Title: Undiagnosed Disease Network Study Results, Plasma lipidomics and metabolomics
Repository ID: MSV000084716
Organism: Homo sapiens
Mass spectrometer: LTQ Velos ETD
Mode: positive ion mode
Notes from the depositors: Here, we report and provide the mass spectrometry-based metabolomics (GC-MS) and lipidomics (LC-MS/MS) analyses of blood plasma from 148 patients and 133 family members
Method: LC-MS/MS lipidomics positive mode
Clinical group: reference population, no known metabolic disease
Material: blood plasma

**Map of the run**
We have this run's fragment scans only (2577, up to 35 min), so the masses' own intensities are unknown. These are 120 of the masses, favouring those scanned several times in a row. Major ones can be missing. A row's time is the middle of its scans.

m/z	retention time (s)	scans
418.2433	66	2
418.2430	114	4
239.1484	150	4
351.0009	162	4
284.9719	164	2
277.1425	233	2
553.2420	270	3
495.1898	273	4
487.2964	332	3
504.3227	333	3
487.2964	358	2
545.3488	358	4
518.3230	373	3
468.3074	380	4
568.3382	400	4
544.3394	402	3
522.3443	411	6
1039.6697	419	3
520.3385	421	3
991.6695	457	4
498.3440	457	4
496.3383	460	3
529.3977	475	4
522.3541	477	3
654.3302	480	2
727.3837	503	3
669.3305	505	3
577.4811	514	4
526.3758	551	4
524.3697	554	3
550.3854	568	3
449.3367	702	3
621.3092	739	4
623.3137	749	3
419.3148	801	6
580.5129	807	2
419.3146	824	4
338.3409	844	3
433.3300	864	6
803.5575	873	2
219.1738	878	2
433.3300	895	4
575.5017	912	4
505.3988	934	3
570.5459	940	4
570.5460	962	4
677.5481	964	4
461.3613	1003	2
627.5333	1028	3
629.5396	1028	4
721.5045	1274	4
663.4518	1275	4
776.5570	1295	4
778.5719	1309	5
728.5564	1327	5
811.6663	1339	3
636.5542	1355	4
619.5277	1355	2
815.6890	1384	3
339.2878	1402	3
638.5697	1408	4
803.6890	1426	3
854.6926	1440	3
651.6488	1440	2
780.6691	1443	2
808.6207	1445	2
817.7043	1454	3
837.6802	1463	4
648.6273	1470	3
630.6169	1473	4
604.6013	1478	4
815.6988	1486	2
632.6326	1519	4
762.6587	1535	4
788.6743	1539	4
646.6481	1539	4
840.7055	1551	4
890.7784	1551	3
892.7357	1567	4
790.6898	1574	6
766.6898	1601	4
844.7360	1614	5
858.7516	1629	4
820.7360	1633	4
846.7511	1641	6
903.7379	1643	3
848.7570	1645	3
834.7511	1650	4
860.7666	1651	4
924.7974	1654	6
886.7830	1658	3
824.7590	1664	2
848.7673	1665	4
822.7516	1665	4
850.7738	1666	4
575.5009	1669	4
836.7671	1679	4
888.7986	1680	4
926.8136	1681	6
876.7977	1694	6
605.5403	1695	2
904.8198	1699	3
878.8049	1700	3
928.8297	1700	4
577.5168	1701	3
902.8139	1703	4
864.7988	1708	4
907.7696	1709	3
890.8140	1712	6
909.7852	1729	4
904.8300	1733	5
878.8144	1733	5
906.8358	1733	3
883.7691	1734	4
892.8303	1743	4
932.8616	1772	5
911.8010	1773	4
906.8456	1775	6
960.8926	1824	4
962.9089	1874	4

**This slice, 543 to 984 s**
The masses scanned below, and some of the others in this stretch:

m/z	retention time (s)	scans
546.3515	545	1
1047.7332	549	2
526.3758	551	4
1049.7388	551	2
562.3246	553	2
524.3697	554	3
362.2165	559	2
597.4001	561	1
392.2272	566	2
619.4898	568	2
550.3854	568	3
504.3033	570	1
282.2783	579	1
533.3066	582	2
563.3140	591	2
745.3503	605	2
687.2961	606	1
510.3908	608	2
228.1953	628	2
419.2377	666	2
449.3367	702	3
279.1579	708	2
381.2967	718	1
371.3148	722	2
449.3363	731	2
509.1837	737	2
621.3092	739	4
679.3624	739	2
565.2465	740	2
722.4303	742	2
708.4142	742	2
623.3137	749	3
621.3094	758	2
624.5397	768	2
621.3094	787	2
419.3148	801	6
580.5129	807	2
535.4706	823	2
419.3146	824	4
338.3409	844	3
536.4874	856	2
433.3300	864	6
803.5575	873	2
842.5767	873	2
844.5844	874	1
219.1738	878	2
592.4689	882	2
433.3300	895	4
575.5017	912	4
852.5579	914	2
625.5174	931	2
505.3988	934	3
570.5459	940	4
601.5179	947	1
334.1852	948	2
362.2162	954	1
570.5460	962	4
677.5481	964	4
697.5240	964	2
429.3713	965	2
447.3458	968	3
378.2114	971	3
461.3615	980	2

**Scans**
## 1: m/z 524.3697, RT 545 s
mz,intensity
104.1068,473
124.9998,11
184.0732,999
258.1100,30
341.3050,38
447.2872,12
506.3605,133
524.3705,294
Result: LPC 18:0, C26H54NO7P, [M+H]+; lysophosphatidylcholine by its class-specific fragments. Branching and the place of the chain on the backbone are not determined.
Fragment ions: 104.1068 C5H14NO+; 184.0732 C5H15NO4P+; 506.3605 C26H53NO6P+ loss of H2O; 524.3705 C26H55NO7P+ precursor

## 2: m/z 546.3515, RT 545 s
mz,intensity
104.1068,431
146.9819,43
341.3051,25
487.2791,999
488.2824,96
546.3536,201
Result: Probably LPC 18:0, C26H54NO7P, as [M+Na]+.
Fragment ions: 104.1068 C5H14NO+; 146.9819 C2H5NaO4P+; 487.2791 C23H45NaO7P+ loss of C3H9N; 546.3536 C26H54NNaO7P+ precursor

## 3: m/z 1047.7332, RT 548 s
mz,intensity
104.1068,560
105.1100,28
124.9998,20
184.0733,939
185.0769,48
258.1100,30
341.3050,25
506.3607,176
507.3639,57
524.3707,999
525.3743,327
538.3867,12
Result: Appears at about the same time as scan 1, and together they fit one molecule, C26H54NO7P, as [M+H]+ there and [2M+H]+ here. That would make the ion C52H109N2O14P2+.
Fragment ions: 104.1068 C5H14NO+; 184.0733 C5H15NO4P+

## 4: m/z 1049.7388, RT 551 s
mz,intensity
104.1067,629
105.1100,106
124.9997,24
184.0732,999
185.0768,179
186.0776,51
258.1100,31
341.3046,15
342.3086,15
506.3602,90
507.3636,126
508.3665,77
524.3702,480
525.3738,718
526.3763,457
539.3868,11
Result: Ion formula C52H109N2O14P2+; adduct and structure open. What was isolated is the M+2 isotope of that ion.

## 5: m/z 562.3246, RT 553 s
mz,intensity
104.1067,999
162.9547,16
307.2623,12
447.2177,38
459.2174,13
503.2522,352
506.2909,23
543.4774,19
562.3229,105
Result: Comes out with scan 1, and together they fit one molecule, C26H54NO7P, as [M+H]+ there and [M+K]+ here. A weak lead: LPC 18:0, C26H54NO7P, [M+K]+.
Fragment ions: 104.1067 C5H14NO+; 503.2522 C23H45KO7P+ loss of C3H9N; 562.3229 C26H54KNO7P+ precursor

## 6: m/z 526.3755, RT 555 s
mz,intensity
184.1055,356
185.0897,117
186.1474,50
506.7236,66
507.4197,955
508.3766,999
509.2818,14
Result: Best ion formula, uncertain: C26H55NO7P+. What was isolated is the M+2 isotope of that ion.

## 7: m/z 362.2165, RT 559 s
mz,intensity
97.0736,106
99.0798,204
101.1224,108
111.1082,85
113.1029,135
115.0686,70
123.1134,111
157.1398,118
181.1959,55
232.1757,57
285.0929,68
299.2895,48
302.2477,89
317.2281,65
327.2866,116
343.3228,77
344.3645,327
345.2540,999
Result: Ion formula C17H32NO7+; adduct and structure open. This scan alone may not settle the call.

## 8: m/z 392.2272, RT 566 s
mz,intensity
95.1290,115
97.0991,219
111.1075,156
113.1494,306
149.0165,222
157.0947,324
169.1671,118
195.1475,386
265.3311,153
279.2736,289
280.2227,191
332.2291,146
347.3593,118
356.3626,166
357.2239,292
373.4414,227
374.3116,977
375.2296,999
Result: Best ion formula, uncertain: C18H34NO8+. This scan alone may not settle the call.

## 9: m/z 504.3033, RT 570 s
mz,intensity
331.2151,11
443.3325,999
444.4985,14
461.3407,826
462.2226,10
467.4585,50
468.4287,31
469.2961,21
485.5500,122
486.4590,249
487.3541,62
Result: Best ion formula, uncertain: C23H48NNaO7P+. This scan alone may not settle the call.

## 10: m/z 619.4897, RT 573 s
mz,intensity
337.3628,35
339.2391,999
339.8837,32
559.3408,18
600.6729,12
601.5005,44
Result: Best ion formula, uncertain: C36H68NaO6+. This scan alone may not settle the call.

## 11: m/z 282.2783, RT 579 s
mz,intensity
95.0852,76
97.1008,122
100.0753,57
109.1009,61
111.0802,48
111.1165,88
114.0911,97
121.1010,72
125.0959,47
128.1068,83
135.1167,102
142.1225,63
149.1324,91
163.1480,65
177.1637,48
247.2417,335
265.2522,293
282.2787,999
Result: A weak lead: FA 18:1 amide, C18H35NO, [M+H]+.
Fragment ions: 95.0852 C7H11+ loss of C11H25NO; 97.1008 C7H13+ loss of C11H23NO; 100.0753 C5H10NO+ loss of C13H26; 109.1009 C8H13+ loss of C10H23NO; 111.0802 C7H11O+ loss of C11H25N; 111.1165 C8H15+ loss of C10H21NO; 114.0911 C6H12NO+ loss of C12H24; 121.1010 C9H13+; 125.0959 C8H13O+ loss of C10H23N; 128.1068 C7H14NO+ loss of C11H22; 135.1167 C10H15+; 142.1225 C8H16NO+ loss of C10H20; 149.1324 C11H17+; 247.2417 C18H31+ loss of H2O + NH3; 265.2522 C18H33O+ loss of NH3; 282.2787 C18H36NO+ precursor

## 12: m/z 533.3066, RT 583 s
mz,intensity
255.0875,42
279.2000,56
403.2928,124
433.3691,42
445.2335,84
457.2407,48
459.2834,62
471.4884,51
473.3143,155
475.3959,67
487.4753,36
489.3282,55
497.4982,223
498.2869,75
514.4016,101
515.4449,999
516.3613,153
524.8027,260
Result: Best ion formula, uncertain: C28H46NaO8+. This scan alone may not settle the call. Some main peaks are unassigned, so the spectrum may be mixed.

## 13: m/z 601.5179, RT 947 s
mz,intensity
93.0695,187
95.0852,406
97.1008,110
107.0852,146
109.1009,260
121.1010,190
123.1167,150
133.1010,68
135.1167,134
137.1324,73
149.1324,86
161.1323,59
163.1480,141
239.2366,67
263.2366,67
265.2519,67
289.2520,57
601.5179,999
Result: Likely formula C39H70O5 ([M+H-H2O]+, ion C39H69O4+).
Fragment ions: 93.0695 C7H9+; 95.0852 C7H11+; 97.1008 C7H13+; 107.0852 C8H11+; 109.1009 C8H13+; 121.1010 C9H13+; 123.1167 C9H15+; 133.1010 C10H13+; 135.1167 C10H15+; 137.1324 C10H17+; 149.1324 C11H17+; 161.1323 C12H17+; 163.1480 C12H19+; 239.2366 C16H31O+; 263.2366 C18H31O+; 265.2519 C18H33O+; 289.2520 C20H33O+; 601.5179 C39H69O4+ precursor

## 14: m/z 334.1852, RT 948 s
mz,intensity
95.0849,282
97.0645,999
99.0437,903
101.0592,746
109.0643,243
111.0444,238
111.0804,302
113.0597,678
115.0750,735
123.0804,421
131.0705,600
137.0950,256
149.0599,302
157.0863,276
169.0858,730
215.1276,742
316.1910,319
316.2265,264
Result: Best ion formula, uncertain: C15H28NO7+. The call may need more than this one scan.
Fragment ions: 95.0849 C7H11+; 97.0645 C6H9O+; 99.0437 C5H7O2+; 101.0592 C5H9O2+; 109.0643 C7H9O+; 111.0444 C6H7O2+; 111.0804 C7H11O+; 113.0597 C6H9O2+; 115.0750 C6H11O2+; 123.0804 C8H11O+; 131.0705 C6H11O3+; 137.0950 C9H13O+ loss of C6H15NO6; 149.0599 C9H9O2+; 157.0863 C8H13O3+ loss of C7H15NO4; 169.0858 C9H13O3+ loss of C6H15NO4; 215.1276 C11H19O4+ loss of C4H9NO3

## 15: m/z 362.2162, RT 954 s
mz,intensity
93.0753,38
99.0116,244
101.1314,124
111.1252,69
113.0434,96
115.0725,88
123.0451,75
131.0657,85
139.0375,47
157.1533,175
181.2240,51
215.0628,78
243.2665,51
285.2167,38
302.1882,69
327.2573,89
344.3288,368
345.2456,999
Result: Ion formula C17H32NO7+; adduct and structure open. This scan alone may not settle the call.

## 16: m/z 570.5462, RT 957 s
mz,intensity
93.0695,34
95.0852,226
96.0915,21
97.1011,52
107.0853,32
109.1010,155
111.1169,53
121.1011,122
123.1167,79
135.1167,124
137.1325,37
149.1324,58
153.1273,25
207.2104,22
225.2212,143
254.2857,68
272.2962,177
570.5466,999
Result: Low-mass fragments fit 153.1273 C10H17O+, 149.1324 C11H17+, 137.1325 C10H17+, 135.1167 C10H15+, 123.1167 C9H15+, 121.1011 C9H13+, 111.1169 C8H15+, 109.1010 C8H13+, 107.0853 C8H11+, 97.1011 C7H13+, 95.0852 C7H11+, 93.0695 C7H9+.

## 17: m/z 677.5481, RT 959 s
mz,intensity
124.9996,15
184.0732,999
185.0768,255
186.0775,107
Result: Best ion formula, uncertain: C37H76N2O6P+. What was isolated is the M+2 isotope of that ion.

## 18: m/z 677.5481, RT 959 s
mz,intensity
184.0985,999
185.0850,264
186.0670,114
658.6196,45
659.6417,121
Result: Best ion formula, uncertain: C37H76N2O6P+. What was isolated is the M+2 isotope of that ion.

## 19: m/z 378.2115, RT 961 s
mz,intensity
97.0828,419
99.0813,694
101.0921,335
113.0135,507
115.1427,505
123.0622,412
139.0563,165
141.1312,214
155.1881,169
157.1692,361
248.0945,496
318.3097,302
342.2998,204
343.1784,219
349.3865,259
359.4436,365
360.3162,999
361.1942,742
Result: Best ion formula, uncertain: C17H32NO8+. This scan alone may not settle the call. Some main peaks are unassigned, so the spectrum may be mixed.

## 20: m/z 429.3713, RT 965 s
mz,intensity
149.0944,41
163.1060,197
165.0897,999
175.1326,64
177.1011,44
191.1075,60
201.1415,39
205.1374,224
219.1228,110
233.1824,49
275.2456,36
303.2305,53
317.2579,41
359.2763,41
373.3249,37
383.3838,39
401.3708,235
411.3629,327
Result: Best ion formula, uncertain: C29H49O2+.

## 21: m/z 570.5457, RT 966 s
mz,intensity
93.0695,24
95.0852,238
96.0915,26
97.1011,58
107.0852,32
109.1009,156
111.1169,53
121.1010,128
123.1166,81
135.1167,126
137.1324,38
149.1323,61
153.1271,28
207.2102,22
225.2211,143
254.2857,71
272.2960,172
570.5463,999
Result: Low-mass fragments fit 153.1271 C10H17O+, 149.1323 C11H17+, 137.1324 C10H17+, 135.1167 C10H15+, 123.1166 C9H15+, 121.1010 C9H13+, 111.1169 C8H15+, 109.1009 C8H13+, 107.0852 C8H11+, 97.1011 C7H13+, 95.0852 C7H11+, 93.0695 C7H9+.

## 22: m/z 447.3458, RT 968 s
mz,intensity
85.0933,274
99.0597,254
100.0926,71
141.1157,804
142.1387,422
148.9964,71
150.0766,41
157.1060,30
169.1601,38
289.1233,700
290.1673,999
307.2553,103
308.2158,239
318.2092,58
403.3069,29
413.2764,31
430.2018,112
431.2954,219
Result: Best ion formula, uncertain: C28H47O4+. This scan alone may not settle the call. Some main peaks are unassigned, so the spectrum may be mixed.

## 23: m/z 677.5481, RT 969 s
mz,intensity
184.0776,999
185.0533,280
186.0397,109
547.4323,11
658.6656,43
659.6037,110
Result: Likely inorganic or metal-containing ion. This scan alone may not settle the call.

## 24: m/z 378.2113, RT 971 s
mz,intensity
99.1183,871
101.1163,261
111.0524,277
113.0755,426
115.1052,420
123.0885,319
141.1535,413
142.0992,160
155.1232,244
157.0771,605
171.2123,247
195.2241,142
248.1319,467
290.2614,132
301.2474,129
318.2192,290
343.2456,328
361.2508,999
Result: Best ion formula, uncertain: C17H32NO8+. This scan alone may not settle the call.

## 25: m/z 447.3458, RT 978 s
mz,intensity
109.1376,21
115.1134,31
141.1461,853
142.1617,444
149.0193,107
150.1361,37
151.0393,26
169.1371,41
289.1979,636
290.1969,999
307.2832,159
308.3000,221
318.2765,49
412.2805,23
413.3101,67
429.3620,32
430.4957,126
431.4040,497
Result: Best ion formula, uncertain: C28H47O4+. Some main peaks are unassigned, so the spectrum may be mixed.

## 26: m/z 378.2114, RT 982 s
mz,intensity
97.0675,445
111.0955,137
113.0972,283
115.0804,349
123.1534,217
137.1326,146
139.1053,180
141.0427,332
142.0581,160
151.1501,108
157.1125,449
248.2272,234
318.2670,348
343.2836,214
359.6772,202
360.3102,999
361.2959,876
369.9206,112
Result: Best ion formula, uncertain: C17H32NO8+. This scan alone may not settle the call.

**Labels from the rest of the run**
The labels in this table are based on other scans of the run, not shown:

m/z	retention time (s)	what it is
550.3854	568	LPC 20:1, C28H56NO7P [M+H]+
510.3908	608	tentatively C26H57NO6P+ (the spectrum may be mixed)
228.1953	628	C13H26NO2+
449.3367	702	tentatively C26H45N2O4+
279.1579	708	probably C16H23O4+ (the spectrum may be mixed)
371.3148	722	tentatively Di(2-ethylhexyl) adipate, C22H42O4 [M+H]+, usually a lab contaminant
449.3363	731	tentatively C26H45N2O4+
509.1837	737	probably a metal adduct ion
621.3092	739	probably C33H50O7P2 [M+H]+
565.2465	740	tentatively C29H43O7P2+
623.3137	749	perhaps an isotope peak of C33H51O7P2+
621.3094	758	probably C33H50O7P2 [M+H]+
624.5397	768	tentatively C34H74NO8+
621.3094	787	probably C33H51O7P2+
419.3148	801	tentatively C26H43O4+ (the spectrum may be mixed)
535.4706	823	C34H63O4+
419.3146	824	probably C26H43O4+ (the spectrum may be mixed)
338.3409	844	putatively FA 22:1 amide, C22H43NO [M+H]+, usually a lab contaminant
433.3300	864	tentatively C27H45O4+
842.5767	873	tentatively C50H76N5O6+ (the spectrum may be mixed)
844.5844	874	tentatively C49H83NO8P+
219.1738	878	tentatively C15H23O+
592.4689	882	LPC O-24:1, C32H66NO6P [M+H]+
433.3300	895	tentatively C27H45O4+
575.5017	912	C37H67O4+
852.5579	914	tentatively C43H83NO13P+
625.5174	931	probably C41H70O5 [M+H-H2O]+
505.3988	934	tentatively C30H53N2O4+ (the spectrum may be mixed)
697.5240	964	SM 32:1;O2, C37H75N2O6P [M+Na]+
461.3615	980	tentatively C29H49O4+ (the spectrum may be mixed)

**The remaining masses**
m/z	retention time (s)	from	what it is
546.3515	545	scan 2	likely LPC 18:0, C26H54NO7P [M+Na]+
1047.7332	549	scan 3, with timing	probably [2M+H]+ of the molecule that gives 524.3697 (LPC 18:0)
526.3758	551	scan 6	perhaps an isotope peak of C26H55NO7P+
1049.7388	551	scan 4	perhaps an isotope peak of C52H109N2O14P2+
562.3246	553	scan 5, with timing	probably [M+K]+ of the molecule that gives 524.3697 (LPC 18:0)
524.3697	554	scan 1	LPC 18:0, C26H54NO7P [M+H]+
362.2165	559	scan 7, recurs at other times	probably C17H32NO7+ (perhaps background, or a peak's tail)
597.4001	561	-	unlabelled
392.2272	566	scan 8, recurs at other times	tentatively C18H34NO8+ (perhaps background, or a peak's tail)
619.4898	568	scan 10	tentatively C36H68NaO6+
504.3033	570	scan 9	tentatively C23H48NNaO7P+
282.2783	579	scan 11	tentatively FA 18:1 amide, C18H35NO [M+H]+, usually a lab contaminant
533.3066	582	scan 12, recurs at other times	tentatively C28H46NaO8+ (the spectrum may be mixed) (perhaps background, or a peak's tail)
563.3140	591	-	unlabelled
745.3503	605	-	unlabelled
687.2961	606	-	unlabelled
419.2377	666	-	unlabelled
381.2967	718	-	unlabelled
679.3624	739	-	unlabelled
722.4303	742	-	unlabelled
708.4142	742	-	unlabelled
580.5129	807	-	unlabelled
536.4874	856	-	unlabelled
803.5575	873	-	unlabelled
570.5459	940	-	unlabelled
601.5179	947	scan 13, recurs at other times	probably C39H70O5 [M+H-H2O]+ (perhaps background, or a peak's tail)
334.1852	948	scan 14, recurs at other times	tentatively C15H28NO7+ (perhaps background, or a peak's tail)
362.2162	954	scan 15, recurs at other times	probably C17H32NO7+ (perhaps background, or a peak's tail)
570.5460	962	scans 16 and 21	unlabelled
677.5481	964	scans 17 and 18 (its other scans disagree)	perhaps an isotope peak of C37H76N2O6P+
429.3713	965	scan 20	tentatively C29H49O2+
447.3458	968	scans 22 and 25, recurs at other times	tentatively C28H47O4+ (the spectrum may be mixed) (perhaps background, or a peak's tail)
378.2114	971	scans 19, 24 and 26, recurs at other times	tentatively C17H32NO8+ (the spectrum may be mixed) (perhaps background, or a peak's tail)

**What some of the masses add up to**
- At 554 s, 3 masses probably come from one molecule, LPC 18:0 (C26H54NO7P): 524.3697 [M+H]+, 562.3246 [M+K]+ and 1047.7332 [2M+H]+.